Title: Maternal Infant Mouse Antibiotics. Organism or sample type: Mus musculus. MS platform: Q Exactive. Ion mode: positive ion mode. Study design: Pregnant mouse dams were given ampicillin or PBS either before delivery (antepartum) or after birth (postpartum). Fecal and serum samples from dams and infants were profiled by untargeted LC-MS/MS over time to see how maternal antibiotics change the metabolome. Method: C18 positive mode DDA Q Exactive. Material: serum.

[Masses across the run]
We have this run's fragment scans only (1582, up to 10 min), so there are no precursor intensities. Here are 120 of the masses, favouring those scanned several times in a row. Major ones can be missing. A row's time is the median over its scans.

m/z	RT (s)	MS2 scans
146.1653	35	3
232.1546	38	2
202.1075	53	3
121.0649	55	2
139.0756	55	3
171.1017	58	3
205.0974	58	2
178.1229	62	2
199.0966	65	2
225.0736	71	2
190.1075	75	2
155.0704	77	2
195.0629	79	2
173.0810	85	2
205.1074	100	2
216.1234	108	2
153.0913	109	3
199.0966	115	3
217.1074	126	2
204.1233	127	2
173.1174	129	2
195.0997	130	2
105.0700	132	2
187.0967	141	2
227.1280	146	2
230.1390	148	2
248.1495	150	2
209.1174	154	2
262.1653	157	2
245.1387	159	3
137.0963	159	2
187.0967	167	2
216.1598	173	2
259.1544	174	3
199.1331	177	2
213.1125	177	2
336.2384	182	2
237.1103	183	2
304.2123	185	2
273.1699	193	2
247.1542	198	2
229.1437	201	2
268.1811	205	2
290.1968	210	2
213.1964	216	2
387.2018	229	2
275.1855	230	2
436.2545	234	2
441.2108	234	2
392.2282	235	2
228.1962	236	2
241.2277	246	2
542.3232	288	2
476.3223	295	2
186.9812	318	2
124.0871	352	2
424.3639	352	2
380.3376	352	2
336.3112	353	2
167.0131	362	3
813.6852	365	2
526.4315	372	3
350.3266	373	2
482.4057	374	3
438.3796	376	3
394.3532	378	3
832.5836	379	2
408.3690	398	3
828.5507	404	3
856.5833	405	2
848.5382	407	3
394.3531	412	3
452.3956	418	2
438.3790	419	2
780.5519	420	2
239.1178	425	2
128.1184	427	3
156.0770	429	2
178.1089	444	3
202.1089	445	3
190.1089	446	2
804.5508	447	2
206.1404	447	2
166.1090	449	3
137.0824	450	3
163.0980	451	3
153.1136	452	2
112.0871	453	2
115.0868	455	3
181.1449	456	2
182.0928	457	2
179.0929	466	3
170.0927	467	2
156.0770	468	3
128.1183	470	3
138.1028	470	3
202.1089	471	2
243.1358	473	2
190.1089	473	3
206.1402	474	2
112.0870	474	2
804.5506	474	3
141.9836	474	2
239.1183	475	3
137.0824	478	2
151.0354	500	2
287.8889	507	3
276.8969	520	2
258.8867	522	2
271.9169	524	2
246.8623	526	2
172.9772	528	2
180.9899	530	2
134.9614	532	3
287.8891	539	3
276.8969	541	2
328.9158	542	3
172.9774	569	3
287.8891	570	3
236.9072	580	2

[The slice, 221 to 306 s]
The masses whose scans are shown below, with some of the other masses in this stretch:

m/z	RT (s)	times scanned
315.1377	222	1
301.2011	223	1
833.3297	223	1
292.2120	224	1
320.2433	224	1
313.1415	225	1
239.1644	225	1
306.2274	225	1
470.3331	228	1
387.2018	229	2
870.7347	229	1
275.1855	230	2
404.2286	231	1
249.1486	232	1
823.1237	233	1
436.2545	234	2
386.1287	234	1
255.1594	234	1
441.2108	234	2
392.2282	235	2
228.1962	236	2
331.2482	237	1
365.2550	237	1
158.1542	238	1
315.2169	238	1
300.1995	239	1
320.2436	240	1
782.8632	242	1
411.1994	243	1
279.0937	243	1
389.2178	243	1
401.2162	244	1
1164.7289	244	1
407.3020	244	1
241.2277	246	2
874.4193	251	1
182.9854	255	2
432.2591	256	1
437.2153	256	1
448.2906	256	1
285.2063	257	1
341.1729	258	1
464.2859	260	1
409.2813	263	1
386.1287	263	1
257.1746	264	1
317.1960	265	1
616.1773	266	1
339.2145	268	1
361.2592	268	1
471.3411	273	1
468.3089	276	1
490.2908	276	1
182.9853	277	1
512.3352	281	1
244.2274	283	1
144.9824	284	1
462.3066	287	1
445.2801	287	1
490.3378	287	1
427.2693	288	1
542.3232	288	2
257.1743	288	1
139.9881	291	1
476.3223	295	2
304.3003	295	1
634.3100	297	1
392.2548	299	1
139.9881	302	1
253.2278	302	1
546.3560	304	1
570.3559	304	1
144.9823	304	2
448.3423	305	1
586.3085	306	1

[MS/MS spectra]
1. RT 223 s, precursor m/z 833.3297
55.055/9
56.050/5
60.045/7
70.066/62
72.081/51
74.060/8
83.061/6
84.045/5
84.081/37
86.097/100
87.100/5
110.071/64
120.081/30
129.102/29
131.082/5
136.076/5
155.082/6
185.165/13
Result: Fragments with one fitting formula: 155.082 C7H11N2O2+, 131.082 C5H11N2O2+, 129.102 C6H13N2O+, 120.081 C8H10N+, 110.071 C5H8N3+, 86.097 C5H12N+, 84.081 C5H10N+, 83.061 C4H7N2+, 74.060 C3H8NO+, 72.081 C4H10N+, 70.066 C4H8N+, 60.045 C2H6NO+, 56.050 C3H6N+, 55.055 C4H7+. Formula: undetermined. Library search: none.

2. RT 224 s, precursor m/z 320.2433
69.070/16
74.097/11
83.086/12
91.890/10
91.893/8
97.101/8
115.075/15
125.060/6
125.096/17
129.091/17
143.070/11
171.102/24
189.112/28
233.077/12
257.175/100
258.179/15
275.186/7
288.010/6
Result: C16H34NO5+; most likely C16H30O5 as [M+NH4]+. No structure assigned. Estimated probability 0.88.
Peak assignments: 69.070 = C5H9+ | 83.086 = C6H11+ | 97.101 = C7H13+ | 115.075 = C6H11O2+ | 125.060 = C7H9O2+ | 125.096 = C8H13O+ | 129.091 = C7H13O2+ | 143.070 = C7H11O3+ | 171.102 = C9H15O3+ | 189.112 = C9H17O4+ | 257.175 = C14H25O4+ | 275.186 = C14H27O5+

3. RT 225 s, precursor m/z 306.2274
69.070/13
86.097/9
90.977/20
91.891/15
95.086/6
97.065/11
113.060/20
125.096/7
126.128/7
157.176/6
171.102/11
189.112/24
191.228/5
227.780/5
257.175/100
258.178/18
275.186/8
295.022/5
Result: Fragments with one fitting formula: 126.128 C8H16N+, 97.065 C6H9O+, 95.086 C7H11+, 86.097 C5H12N+, 69.070 C5H9+. Ranked ion formulas (unconfirmed): C15H32NO5+, score 0.36. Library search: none.

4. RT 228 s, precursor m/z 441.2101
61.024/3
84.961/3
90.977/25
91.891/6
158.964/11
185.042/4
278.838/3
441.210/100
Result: Composition C20H34NaO9+; not identified further. Another ion of the same compound would help confirm this.

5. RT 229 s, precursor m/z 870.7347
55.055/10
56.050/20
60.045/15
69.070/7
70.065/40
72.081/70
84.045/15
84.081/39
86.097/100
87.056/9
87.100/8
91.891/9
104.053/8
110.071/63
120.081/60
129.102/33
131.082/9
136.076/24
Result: Fragments with one fitting formula: 136.076 C8H10NO+, 131.082 C5H11N2O2+, 129.102 C6H13N2O+, 120.081 C8H10N+, 110.071 C5H8N3+, 87.056 C3H7N2O+, 86.097 C5H12N+, 84.081 C5H10N+, 84.045 C4H6NO+, 72.081 C4H10N+, 70.065 C4H8N+, 69.070 C5H9+, 60.045 C2H6NO+. Formula: undetermined. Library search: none.

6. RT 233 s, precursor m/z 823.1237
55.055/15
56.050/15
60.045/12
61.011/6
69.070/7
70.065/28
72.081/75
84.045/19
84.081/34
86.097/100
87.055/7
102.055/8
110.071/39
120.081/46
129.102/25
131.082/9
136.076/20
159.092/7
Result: Fragments with one fitting formula: 159.092 C10H11N2+, 136.076 C8H10NO+, 131.082 C5H11N2O2+, 129.102 C6H13N2O+, 120.081 C8H10N+, 110.071 C5H8N3+, 102.055 C4H8NO2+, 87.055 C3H7N2O+, 86.097 C5H12N+, 84.081 C5H10N+, 84.045 C4H6NO+, 72.081 C4H10N+, 70.065 C4H8N+, 69.070 C5H9+, 60.045 C2H6NO+, 55.055 C4H7+. Formula: undetermined. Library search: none.

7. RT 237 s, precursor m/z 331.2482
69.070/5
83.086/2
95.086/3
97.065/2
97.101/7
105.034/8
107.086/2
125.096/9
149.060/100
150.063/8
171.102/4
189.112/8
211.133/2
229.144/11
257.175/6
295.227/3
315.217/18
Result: A weak lead: FA 18:1;O3, C18H34O5, [M+H]+. Estimated probability 0.50.
Peak assignments: 69.070 = C5H9+ | 97.101 = C7H13+ | 105.034 = C7H5O+ | 125.096 = C8H13O+ | 149.060 = C9H9O2+ | 171.102 = C9H15O3+ | 189.112 = C9H17O4+ | 229.144 = C12H21O4+ | 257.175 = C14H25O4+ | 315.217 = C17H31O5+

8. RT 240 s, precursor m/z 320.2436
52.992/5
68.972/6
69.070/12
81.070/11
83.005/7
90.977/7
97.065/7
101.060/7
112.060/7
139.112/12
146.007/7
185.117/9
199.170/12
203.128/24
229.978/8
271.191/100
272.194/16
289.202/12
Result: C16H34NO5+; most likely C16H30O5 as [M+NH4]+. No structure assigned. Estimated probability 0.86.
Peak assignments: 69.070 = C5H9+ | 81.070 = C6H9+ | 97.065 = C6H9O+ | 101.060 = C5H9O2+ | 139.112 = C9H15O+ | 199.170 = C12H23O2+ | 203.128 = C10H19O4+ | 271.191 = C15H27O4+ | 289.202 = C15H29O5+

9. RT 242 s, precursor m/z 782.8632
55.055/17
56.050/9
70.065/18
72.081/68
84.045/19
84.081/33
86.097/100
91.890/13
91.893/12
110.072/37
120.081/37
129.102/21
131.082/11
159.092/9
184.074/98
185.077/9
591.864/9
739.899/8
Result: Fragments with one fitting formula: 159.092 C10H11N2+, 131.082 C5H11N2O2+, 129.102 C6H13N2O+, 120.081 C8H10N+, 110.072 C5H8N3+, 86.097 C5H12N+, 84.081 C5H10N+, 84.045 C4H6NO+, 72.081 C4H10N+, 70.065 C4H8N+, 55.055 C4H7+. Formula: undetermined. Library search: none.

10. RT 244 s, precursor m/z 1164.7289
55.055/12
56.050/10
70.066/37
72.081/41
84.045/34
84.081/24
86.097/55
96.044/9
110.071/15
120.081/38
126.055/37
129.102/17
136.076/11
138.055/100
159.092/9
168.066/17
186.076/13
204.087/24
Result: Fragments with one fitting formula: 168.066 C8H10NO3+, 159.092 C10H11N2+, 138.055 C7H8NO2+, 136.076 C8H10NO+, 129.102 C6H13N2O+, 126.055 C6H8NO2+, 120.081 C8H10N+, 110.071 C5H8N3+, 96.044 C5H6NO+, 86.097 C5H12N+, 84.081 C5H10N+, 84.045 C4H6NO+, 72.081 C4H10N+, 70.066 C4H8N+, 55.055 C4H7+. Formula: undetermined. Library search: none.

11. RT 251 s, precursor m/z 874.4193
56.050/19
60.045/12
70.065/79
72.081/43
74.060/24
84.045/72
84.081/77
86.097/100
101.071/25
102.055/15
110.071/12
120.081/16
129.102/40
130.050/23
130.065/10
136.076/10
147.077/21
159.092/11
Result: Fragments with one fitting formula: 159.092 C10H11N2+, 147.077 C5H11N2O3+, 136.076 C8H10NO+, 130.065 C9H8N+, 130.050 C5H8NO3+, 129.102 C6H13N2O+, 120.081 C8H10N+, 110.071 C5H8N3+, 102.055 C4H8NO2+, 101.071 C4H9N2O+, 86.097 C5H12N+, 84.081 C5H10N+, 84.045 C4H6NO+, 74.060 C3H8NO+, 72.081 C4H10N+, 70.065 C4H8N+, 60.045 C2H6NO+, 56.050 C3H6N+. Formula: undetermined. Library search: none.

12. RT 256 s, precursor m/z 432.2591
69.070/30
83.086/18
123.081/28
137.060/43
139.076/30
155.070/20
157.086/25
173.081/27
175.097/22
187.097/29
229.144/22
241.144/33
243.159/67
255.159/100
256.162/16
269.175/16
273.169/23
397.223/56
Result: C21H38NO8+; most likely C21H34O8 as [M+NH4]+. No structure assigned. Estimated probability 0.97.
Peak assignments: 69.070 = C5H9+ | 83.086 = C6H11+ | 123.081 = C8H11O+ | 137.060 = C8H9O2+ | 139.076 = C8H11O2+ | 155.070 = C8H11O3+ | 157.086 = C8H13O3+ | 173.081 = C8H13O4+ | 175.097 = C8H15O4+ | 187.097 = C9H15O4+ | 229.144 = C12H21O4+ | 241.144 = C13H21O4+ | 243.159 = C13H23O4+ | 255.159 = C14H23O4+ | 269.175 = C15H25O4+ | 273.169 = C14H25O5+ | 397.223 = C21H33O7+

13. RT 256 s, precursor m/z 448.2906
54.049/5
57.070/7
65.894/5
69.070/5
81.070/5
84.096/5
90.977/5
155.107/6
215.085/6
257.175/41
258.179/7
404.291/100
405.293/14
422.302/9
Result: Fragments with one fitting formula: 69.070 C5H9+, 57.070 C4H9+. Formula: undetermined. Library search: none.

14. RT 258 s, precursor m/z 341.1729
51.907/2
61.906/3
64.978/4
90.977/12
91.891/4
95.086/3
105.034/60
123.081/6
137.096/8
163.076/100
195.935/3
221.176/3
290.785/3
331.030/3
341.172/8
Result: C16H30KO5+; most likely C16H30O5 as [M+K]+. No structure assigned. Another ion of the same compound would help confirm this. Estimated probability 0.91.
Peak assignments: 105.034 = C7H5O+ | 123.081 = C8H11O+ | 137.096 = C9H13O+ | 163.076 = C10H11O2+ | 341.172 = precursor

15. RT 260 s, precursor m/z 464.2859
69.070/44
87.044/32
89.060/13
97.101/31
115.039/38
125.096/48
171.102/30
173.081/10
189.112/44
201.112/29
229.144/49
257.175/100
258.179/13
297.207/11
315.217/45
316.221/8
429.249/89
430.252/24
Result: C22H42NO9+; most likely C22H38O9 as [M+NH4]+. No structure assigned. Estimated probability 0.97.
Peak assignments: 69.070 = C5H9+ | 87.044 = C4H7O2+ | 89.060 = C4H9O2+ | 97.101 = C7H13+ | 115.039 = C5H7O3+ | 125.096 = C8H13O+ | 171.102 = C9H15O3+ | 173.081 = C8H13O4+ | 189.112 = C9H17O4+ | 201.112 = C10H17O4+ | 229.144 = C12H21O4+ | 257.175 = C14H25O4+ | 297.207 = C17H29O4+ | 315.217 = C17H31O5+ | 429.249 = C22H37O8+

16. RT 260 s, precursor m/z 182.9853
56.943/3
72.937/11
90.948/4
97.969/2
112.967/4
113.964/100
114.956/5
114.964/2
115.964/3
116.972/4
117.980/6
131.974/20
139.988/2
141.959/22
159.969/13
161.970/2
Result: Likely inorganic or metal-containing ion. Estimated probability 0.80.

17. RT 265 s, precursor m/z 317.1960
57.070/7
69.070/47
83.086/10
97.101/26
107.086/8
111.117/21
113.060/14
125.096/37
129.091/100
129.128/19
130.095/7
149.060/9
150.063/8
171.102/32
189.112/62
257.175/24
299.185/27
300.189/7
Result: C16H29O6+; most likely C16H28O6 as [M+H]+. No structure assigned. Estimated probability 0.95. Likely class: Fatty Acyls.
Peak assignments: 57.070 = C4H9+ | 69.070 = C5H9+ | 83.086 = C6H11+ | 97.101 = C7H13+ | 107.086 = C8H11+ | 111.117 = C8H15+ | 113.060 = C6H9O2+ | 125.096 = C8H13O+ | 129.091 = C7H13O2+ | 129.128 = C8H17O+ | 149.060 = C9H9O2+ | 171.102 = C9H15O3+ | 189.112 = C9H17O4+ | 257.175 = C14H25O4+ | 299.185 = C16H27O5+
Structure candidates for C16H28O6 [M+H]+, most likely first: 0.21 CC(=O)OCC(C)(C)COC(=O)CCCCCCCC(=O)O (in silico) | 0.79 none of these

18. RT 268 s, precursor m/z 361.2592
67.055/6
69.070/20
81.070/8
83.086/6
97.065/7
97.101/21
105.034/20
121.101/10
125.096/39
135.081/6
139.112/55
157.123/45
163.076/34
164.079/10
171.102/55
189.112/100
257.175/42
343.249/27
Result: C19H37O6+; most likely C19H36O6 as [M+H]+. No structure assigned. Estimated probability 0.93.
Peak assignments: 67.055 = C5H7+ | 69.070 = C5H9+ | 81.070 = C6H9+ | 83.086 = C6H11+ | 97.065 = C6H9O+ | 97.101 = C7H13+ | 105.034 = C7H5O+ | 121.101 = C9H13+ | 125.096 = C8H13O+ | 135.081 = C9H11O+ | 139.112 = C9H15O+ | 157.123 = C9H17O2+ | 163.076 = C10H11O2+ | 171.102 = C9H15O3+ | 189.112 = C9H17O4+ | 257.175 = C14H25O4+ | 343.249 = C19H35O5+
Structure candidates for C19H36O6 [M+H]+, most likely first: 0.08 CC(C)(CO)COC(=O)CCCCCCCC(=O)OCC(C)(C)CO (in silico) | 0.07 bis(5-hydroxypentyl) nonanedioate, O=C(CCCCCCCC(=O)OCCCCCO)OCCCCCO | 0.85 none of these

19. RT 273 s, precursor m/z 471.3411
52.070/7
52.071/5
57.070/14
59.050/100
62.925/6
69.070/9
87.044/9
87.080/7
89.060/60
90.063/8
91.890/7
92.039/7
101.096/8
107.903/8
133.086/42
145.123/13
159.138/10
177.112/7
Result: Fragments with one fitting formula: 159.138 C9H19O2+, 145.123 C8H17O2+, 133.086 C6H13O3+, 101.096 C6H13O+, 89.060 C4H9O2+, 87.080 C5H11O+, 87.044 C4H7O2+, 69.070 C5H9+, 59.050 C3H7O+, 57.070 C4H9+. Ranked ion formulas (unconfirmed): C23H48N2NaO6+, score 0.08. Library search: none.

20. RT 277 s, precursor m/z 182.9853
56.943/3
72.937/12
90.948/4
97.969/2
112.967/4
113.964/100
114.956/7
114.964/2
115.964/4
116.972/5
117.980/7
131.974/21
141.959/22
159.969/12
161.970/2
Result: Likely inorganic or metal-containing ion. Estimated probability 0.80.

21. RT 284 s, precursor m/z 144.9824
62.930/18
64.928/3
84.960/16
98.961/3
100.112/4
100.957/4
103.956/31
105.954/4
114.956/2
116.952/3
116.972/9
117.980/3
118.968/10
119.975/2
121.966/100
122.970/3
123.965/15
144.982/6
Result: Likely inorganic or metal-containing ion. Estimated probability 0.80.

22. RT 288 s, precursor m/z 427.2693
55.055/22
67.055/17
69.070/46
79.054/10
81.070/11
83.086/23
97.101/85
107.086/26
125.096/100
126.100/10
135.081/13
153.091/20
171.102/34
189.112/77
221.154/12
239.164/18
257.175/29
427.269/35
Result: Tentative composition C23H39O7+. Estimated probability 0.51.
Peak assignments: 55.055 = C4H7+ | 67.055 = C5H7+ | 69.070 = C5H9+ | 79.054 = C6H7+ | 81.070 = C6H9+ | 83.086 = C6H11+ | 97.101 = C7H13+ | 107.086 = C8H11+ | 125.096 = C8H13O+ | 135.081 = C9H11O+ | 153.091 = C9H13O2+ | 171.102 = C9H15O3+ | 189.112 = C9H17O4+ | 221.154 = C14H21O2+ | 239.164 = C14H23O3+ | 257.175 = C14H25O4+ | 427.269 = precursor

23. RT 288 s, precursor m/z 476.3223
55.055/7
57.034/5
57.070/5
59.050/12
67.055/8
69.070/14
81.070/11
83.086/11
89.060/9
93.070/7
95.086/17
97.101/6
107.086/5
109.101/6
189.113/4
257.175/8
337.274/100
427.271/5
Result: Tentative composition C24H46NO8+. Another ion of the same compound would help confirm this. Estimated probability 0.76.
Peak assignments: 55.055 = C4H7+ | 57.034 = C3H5O+ | 57.070 = C4H9+ | 59.050 = C3H7O+ | 67.055 = C5H7+ | 69.070 = C5H9+ | 81.070 = C6H9+ | 83.086 = C6H11+ | 89.060 = C4H9O2+ | 93.070 = C7H9+ | 95.086 = C7H11+ | 97.101 = C7H13+ | 107.086 = C8H11+ | 109.101 = C8H13+ | 189.113 = C9H17O4+ | 257.175 = C14H25O4+ | 337.274 = C21H37O3+ | 427.271 = C23H39O7+

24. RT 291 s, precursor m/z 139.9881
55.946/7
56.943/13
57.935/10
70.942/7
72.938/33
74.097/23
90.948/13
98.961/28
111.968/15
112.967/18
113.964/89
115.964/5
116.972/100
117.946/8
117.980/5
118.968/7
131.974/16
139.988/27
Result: Likely inorganic or metal-containing ion. Estimated probability 0.80.

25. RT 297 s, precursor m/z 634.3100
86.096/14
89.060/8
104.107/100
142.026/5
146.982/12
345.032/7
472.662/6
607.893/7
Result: Fragments with one fitting formula: 104.107 C5H14NO+, 89.060 C4H9O2+, 86.096 C5H12N+. Formula: undetermined. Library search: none.

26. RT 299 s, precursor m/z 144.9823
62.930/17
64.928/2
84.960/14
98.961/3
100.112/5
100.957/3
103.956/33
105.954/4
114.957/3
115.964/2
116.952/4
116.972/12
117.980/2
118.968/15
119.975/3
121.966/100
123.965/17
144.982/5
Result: Likely inorganic or metal-containing ion. Estimated probability 0.80.

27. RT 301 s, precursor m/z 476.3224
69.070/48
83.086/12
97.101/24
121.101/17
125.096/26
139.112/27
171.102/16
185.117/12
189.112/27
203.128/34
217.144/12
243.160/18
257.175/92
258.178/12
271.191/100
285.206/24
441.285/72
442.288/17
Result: C24H46NO8+; most likely C24H42O8 as [M+NH4]+. No structure assigned. Estimated probability 0.96.
Peak assignments: 69.070 = C5H9+ | 83.086 = C6H11+ | 97.101 = C7H13+ | 121.101 = C9H13+ | 125.096 = C8H13O+ | 139.112 = C9H15O+ | 171.102 = C9H15O3+ | 185.117 = C10H17O3+ | 189.112 = C9H17O4+ | 203.128 = C10H19O4+ | 217.144 = C11H21O4+ | 243.160 = C13H23O4+ | 257.175 = C14H25O4+ | 271.191 = C15H27O4+ | 285.206 = C16H29O4+ | 441.285 = C24H41O7+
Structure candidates for C24H42O8 [M+NH4]+, most likely first: 0.17 CC(C)(COC(=O)CCCCCCCCC(=O)O)COC(=O)CCCCCCCC(=O)O (in silico) | 0.04 10-[4-(9-carboxynonanoyloxy)butoxy]-10-oxodecanoic acid, O=C(O)CCCCCCCCC(=O)OCCCCOC(=O)CCCCCCCCC(=O)O | 0.79 none of these

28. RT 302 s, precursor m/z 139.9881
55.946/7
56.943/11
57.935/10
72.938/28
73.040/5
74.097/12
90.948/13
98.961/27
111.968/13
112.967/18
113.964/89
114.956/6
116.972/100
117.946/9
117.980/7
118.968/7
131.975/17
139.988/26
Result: Likely inorganic or metal-containing ion. Estimated probability 0.80.

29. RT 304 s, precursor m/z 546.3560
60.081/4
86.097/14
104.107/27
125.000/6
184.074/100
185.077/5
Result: Level 3: LPC 20:3 | C28H52NO7P | [M+H]+.
Peak assignments: 86.097 = C5H12N+ | 104.107 = C5H14NO+ | 125.000 = C2H6O4P+ | 184.074 = C5H15NO4P+

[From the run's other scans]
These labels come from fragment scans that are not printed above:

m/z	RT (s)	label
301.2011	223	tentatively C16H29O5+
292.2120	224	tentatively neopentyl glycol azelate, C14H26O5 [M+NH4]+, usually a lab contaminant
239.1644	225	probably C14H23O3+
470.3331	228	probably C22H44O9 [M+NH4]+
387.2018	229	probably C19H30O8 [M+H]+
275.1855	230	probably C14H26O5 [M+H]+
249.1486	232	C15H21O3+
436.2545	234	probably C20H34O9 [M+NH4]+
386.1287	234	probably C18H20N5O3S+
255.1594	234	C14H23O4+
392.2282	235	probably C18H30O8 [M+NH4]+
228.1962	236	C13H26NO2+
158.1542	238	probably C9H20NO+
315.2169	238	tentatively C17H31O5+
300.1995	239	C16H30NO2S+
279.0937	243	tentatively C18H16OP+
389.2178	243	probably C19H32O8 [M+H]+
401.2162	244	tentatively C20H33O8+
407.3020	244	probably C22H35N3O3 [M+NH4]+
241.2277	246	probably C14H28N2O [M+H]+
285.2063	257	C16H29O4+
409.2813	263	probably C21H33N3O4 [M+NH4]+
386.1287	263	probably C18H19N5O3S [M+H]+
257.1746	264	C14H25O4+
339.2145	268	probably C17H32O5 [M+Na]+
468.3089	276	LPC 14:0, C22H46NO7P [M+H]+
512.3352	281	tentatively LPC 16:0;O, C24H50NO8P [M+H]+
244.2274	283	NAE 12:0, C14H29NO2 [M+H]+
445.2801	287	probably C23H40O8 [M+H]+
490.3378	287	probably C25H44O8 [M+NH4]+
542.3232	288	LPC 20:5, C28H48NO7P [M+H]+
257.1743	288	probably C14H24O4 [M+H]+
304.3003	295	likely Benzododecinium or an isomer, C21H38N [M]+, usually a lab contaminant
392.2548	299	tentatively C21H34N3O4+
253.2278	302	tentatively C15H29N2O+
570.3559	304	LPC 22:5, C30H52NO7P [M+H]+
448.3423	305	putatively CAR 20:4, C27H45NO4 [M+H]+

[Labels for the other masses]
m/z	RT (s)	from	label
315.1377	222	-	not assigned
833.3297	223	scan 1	not assigned
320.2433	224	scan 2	probably C16H30O5 [M+NH4]+
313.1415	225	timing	probably [M+K]+ of the molecule that gives 292.2120 (tentatively neopentyl glycol azelate), usually a lab contaminant
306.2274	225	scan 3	not assigned
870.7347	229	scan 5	not assigned
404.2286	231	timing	probably [M+NH4]+ of the molecule that gives 387.2018 (C19H30O8)
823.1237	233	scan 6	not assigned
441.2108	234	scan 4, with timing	probably [M+Na]+ of the molecule that gives 436.2545 (C20H34O9)
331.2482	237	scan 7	tentatively FA 18:1;O3, C18H34O5 [M+H]+
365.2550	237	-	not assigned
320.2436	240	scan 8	probably C16H30O5 [M+NH4]+
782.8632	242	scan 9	not assigned
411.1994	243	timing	probably [M+Na]+ of the molecule that gives 389.2178 (C19H32O8)
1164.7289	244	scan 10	not assigned
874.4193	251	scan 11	not assigned
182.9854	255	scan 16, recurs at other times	probably an inorganic or metal-containing ion (perhaps background, or a peak's tail)
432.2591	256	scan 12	probably C21H34O8 [M+NH4]+
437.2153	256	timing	probably [M+Na]+ of the molecule that gives 432.2591 (C21H34O8)
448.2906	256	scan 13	not assigned
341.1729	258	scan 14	probably C16H30O5 [M+K]+
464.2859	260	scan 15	probably C22H38O9 [M+NH4]+
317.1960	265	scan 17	probably C16H28O6 [M+H]+
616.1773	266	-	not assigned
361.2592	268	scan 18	probably C19H36O6 [M+H]+
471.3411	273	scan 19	not assigned
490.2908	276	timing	probably [M+Na]+ of the molecule that gives 468.3089 (LPC 14:0)
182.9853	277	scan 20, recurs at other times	probably an inorganic or metal-containing ion (perhaps background, or a peak's tail)
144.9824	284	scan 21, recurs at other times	probably an inorganic or metal-containing ion (perhaps background, or a peak's tail)
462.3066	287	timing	probably [M+NH4]+ of the molecule that gives 445.2801 (C23H40O8)
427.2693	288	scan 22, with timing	probably [M+H-H2O]+ of the molecule that gives 445.2801 (C23H40O8)
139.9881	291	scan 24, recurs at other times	probably an inorganic or metal-containing ion (perhaps background, or a peak's tail)
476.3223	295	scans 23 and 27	probably C24H42O8 [M+NH4]+
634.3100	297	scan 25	not assigned
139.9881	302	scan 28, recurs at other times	probably an inorganic or metal-containing ion (perhaps background, or a peak's tail)
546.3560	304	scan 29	LPC 20:3, C28H52NO7P [M+H]+
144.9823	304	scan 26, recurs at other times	probably an inorganic or metal-containing ion (perhaps background, or a peak's tail)
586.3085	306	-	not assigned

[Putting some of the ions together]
- At 224 s, 2 masses probably come from one molecule, tentatively neopentyl glycol azelate (C14H26O5), usually a lab contaminant: 292.2120 [M+NH4]+ and 313.1415 [M+K]+.
- At 229 s, 2 masses probably come from one molecule, C19H30O8: 387.2018 [M+H]+ and 404.2286 [M+NH4]+.
- At 234 s, 2 masses probably come from one molecule, C20H34O9: 436.2545 [M+NH4]+ and 441.2108 [M+Na]+.
- At 243 s, 2 masses probably come from one molecule, C19H32O8: 389.2178 [M+H]+ and 411.1994 [M+Na]+.
- At 256 s, 2 masses probably come from one molecule, C21H34O8: 432.2591 [M+NH4]+ and 437.2153 [M+Na]+.
- At 276 s, 2 masses probably come from one molecule, LPC 14:0 (C22H46NO7P): 468.3089 [M+H]+ and 490.2908 [M+Na]+.
- At 287 s, 3 masses probably come from one molecule, C23H40O8: 445.2801 [M+H]+, 462.3066 [M+NH4]+ and 427.2693 [M+H-H2O]+.